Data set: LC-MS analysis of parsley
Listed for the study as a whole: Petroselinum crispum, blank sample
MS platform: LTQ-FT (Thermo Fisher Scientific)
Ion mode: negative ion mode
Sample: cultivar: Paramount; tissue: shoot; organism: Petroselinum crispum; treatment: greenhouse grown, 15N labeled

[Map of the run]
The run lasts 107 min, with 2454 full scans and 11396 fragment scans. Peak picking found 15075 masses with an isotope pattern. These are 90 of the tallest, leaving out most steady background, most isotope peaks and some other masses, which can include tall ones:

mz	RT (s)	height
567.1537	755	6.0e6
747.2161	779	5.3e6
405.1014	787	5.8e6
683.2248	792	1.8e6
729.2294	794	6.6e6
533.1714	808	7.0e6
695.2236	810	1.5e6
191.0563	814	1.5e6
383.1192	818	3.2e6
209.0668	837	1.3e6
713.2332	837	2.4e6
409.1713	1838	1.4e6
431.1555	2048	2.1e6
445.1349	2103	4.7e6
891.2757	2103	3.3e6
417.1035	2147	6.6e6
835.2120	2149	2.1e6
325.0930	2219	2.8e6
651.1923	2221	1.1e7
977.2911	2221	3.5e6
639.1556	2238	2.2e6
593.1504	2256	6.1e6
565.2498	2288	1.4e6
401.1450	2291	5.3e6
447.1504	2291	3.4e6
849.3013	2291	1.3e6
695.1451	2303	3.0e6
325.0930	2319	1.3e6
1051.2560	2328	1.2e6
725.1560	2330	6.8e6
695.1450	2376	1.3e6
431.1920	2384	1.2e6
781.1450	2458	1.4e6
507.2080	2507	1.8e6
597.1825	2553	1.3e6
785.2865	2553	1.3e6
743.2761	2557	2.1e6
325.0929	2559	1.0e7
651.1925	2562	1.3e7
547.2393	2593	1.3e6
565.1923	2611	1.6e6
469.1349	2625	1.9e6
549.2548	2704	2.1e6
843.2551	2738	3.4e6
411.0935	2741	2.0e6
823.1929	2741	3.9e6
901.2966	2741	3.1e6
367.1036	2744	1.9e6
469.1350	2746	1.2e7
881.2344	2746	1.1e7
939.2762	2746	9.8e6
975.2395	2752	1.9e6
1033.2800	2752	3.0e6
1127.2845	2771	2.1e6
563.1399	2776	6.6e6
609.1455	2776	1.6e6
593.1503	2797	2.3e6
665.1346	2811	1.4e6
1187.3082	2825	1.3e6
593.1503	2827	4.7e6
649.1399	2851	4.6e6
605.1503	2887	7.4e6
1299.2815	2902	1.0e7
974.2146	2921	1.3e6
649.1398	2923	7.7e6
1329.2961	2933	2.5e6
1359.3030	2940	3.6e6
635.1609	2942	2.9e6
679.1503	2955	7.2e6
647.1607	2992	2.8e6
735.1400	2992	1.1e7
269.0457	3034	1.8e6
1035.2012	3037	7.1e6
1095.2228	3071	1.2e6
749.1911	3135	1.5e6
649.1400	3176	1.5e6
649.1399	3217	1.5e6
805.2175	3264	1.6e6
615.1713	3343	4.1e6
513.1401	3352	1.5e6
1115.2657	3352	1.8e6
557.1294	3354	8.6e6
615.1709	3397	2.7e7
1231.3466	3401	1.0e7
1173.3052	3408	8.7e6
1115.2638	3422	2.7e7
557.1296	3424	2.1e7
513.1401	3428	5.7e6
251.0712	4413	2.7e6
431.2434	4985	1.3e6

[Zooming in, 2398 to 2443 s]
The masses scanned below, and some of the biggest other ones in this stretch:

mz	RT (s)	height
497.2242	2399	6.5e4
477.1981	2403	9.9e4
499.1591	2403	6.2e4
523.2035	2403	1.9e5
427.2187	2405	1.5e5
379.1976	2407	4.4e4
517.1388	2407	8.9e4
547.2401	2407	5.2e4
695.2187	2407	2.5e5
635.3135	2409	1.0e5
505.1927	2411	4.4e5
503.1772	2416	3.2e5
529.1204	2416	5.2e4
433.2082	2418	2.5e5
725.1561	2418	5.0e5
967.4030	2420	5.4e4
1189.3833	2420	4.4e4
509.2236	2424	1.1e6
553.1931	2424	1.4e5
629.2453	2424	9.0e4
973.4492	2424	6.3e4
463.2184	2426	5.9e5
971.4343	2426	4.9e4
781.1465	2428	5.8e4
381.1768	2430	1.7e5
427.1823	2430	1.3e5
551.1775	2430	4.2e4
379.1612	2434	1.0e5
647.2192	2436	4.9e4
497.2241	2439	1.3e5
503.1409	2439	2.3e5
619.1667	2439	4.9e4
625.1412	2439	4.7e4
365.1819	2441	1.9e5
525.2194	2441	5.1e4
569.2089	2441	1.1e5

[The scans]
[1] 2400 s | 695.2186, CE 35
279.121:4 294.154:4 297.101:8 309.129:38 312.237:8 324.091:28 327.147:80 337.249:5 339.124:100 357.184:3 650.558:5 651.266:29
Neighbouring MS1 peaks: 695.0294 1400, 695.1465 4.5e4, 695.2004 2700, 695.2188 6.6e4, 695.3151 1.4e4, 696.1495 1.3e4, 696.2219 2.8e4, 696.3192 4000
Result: Ion formula probably C32H39O17-. Confidence 0.63.
Peak assignments:
  309.129 C23H17O-
  339.124 C20H19O5-

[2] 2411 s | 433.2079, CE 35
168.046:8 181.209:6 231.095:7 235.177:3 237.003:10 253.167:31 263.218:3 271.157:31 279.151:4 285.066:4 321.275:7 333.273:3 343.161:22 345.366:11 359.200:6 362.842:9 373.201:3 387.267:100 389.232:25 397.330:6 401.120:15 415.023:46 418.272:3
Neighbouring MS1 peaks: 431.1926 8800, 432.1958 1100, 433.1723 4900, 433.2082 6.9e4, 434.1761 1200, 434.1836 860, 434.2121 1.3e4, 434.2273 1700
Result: Ion formula probably C20H33O10-. This scan alone may not settle the call. Much of the strong signal is not assigned to this ion.

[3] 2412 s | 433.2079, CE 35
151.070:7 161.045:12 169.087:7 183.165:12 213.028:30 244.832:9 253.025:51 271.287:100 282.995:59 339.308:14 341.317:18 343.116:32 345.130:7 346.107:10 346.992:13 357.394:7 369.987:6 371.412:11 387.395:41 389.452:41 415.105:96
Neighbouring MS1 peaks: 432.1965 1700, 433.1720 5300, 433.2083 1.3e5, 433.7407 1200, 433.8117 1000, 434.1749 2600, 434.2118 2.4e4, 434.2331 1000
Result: Ion formula probably C20H33O10-. This scan alone may not settle the call. Much of the strong signal is not assigned to this ion.

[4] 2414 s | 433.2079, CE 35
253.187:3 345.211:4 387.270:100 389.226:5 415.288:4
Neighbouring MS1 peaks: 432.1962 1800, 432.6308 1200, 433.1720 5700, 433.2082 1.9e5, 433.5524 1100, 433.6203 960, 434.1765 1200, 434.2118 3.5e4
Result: Ion formula probably C20H33O10-. This scan alone may not settle the call. Much of the strong signal is not assigned to this ion.

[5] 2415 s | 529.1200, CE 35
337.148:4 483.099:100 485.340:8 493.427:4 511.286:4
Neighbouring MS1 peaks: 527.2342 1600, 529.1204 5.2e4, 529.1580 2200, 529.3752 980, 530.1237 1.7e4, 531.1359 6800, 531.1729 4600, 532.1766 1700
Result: Ranked ion formulas (unconfirmed): C30H20F3N2O2S-, score 0.51.

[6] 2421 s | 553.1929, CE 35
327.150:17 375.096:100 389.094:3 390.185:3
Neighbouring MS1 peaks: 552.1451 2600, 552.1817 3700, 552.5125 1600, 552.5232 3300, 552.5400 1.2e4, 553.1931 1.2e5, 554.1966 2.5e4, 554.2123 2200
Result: Ranked ion formulas (unconfirmed): C18H39N2O13P2-, score 0.14.

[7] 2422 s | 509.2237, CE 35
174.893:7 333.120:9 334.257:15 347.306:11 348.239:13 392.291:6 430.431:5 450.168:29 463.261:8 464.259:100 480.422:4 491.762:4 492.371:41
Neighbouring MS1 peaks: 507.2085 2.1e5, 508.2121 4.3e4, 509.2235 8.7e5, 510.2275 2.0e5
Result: Ion formula probably C22H37O13-. Much of the strong signal is not assigned to this ion.

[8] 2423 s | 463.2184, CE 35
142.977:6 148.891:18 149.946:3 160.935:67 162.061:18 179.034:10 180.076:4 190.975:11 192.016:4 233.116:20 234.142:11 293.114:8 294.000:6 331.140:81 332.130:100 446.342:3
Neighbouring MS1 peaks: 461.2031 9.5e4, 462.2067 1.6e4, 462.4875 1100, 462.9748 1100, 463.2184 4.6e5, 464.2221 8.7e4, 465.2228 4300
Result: Ion formula probably C21H35O11-. Another ion of the same compound would help confirm this.

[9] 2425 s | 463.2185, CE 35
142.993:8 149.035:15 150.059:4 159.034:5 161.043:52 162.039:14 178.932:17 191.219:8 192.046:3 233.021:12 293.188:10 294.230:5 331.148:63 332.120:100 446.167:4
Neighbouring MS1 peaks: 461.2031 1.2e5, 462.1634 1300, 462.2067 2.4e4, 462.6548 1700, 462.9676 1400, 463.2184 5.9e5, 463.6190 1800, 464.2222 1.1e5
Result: Ion formula probably C21H35O11-. Another ion of the same compound would help confirm this. Much of the strong signal is not assigned to this ion.

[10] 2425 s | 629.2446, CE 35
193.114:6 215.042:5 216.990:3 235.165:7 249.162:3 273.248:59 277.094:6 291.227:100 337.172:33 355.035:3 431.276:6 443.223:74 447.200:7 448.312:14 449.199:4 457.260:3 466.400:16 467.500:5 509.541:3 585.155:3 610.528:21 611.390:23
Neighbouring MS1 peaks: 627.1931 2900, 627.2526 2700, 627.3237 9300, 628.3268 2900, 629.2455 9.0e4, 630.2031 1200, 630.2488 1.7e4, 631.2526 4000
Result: Ion formula probably C29H41O15-. This scan alone may not settle the call. Much of the strong signal is not assigned to this ion.

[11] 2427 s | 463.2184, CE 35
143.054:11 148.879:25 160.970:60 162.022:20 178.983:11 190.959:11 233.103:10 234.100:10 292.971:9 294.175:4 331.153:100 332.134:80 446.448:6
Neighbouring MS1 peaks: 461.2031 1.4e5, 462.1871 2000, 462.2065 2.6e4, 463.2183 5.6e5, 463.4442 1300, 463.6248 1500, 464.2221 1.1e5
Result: Ion formula probably C21H35O11-. Another ion of the same compound would help confirm this.

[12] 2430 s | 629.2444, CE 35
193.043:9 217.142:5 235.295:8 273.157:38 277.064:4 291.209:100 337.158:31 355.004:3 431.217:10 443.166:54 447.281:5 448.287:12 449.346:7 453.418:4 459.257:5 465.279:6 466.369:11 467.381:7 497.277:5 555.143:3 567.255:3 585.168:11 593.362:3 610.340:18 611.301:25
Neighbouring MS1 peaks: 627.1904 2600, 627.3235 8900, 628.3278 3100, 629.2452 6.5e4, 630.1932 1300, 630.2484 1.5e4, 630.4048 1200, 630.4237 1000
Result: Ion formula probably C29H41O15-. This scan alone may not settle the call. Much of the strong signal is not assigned to this ion.

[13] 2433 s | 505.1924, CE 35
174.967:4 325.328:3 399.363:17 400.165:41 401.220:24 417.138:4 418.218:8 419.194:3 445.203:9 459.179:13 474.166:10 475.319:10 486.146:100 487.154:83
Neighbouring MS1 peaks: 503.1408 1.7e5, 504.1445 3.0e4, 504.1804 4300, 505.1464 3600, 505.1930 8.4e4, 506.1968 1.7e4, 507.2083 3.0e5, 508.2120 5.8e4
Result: Ion formula probably C22H33O13-. Much of the strong signal is not assigned to this ion.

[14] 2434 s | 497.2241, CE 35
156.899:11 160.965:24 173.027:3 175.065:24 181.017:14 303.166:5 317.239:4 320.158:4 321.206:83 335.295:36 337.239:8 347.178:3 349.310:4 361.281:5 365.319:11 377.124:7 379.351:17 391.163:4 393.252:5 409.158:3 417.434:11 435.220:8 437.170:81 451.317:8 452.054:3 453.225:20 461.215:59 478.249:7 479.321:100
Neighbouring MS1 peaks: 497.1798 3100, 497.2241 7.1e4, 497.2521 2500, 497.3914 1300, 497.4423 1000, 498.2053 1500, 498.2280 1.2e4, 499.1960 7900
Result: Ion formula probably C21H37O13-. This scan alone may not settle the call. Much of the strong signal is not assigned to this ion.

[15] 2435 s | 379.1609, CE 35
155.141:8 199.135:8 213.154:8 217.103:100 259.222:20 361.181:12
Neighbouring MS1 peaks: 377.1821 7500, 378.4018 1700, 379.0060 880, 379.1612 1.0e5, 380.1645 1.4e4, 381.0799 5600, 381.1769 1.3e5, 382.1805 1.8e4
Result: Ion formula probably C16H27O10-. Much of the strong signal is not assigned to this ion.

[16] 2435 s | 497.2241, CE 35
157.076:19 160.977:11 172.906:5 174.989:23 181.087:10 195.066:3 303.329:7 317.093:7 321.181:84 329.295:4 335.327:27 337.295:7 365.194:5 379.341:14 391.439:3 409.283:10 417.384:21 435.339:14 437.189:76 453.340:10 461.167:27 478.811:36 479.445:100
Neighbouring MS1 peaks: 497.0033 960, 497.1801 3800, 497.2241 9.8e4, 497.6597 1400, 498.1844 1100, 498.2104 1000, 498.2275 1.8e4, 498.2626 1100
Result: Ion formula probably C21H37O13-. This scan alone may not settle the call. Much of the strong signal is not assigned to this ion.

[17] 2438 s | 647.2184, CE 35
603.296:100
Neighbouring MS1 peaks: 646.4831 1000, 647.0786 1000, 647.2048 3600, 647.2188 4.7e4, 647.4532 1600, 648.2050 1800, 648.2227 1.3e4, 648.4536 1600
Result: Ion formula probably C28H39O17-. Much of the strong signal is not assigned to this ion.

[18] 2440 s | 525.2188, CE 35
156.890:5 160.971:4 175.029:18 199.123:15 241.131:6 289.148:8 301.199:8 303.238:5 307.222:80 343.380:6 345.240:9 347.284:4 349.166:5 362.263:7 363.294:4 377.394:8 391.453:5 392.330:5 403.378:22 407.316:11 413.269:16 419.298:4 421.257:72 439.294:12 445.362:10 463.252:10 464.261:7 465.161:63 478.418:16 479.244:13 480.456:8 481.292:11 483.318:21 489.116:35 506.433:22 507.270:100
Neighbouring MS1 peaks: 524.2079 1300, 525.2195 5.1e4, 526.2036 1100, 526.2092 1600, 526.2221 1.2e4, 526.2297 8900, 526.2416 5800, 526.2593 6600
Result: Ion formula probably C22H37O14-. Much of the strong signal is not assigned to this ion.

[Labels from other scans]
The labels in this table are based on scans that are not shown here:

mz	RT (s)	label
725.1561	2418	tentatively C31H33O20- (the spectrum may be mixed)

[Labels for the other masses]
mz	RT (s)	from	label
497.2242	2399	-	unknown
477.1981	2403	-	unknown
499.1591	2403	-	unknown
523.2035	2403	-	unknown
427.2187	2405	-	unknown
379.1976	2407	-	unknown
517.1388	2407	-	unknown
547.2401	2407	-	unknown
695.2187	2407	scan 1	tentatively C32H39O17-
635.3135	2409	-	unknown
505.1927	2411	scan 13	tentatively C22H33O13- (the spectrum may be mixed)
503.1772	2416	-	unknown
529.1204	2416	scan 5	unknown
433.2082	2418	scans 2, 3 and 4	tentatively C20H33O10- (the spectrum may be mixed)
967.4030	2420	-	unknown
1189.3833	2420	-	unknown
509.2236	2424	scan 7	tentatively C22H37O13- (the spectrum may be mixed)
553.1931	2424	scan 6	unknown
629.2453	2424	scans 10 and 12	tentatively C29H41O15- (the spectrum may be mixed)
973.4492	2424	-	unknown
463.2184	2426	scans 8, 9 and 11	tentatively C21H35O11-
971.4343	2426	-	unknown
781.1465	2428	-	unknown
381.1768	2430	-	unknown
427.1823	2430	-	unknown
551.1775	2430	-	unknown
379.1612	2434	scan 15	tentatively C16H27O10- (the spectrum may be mixed)
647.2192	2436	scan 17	tentatively C28H39O17- (the spectrum may be mixed)
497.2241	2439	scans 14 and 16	tentatively C21H37O13- (the spectrum may be mixed)
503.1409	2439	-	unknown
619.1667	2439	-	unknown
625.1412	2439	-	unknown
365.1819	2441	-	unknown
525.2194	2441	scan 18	tentatively C22H37O14- (the spectrum may be mixed)
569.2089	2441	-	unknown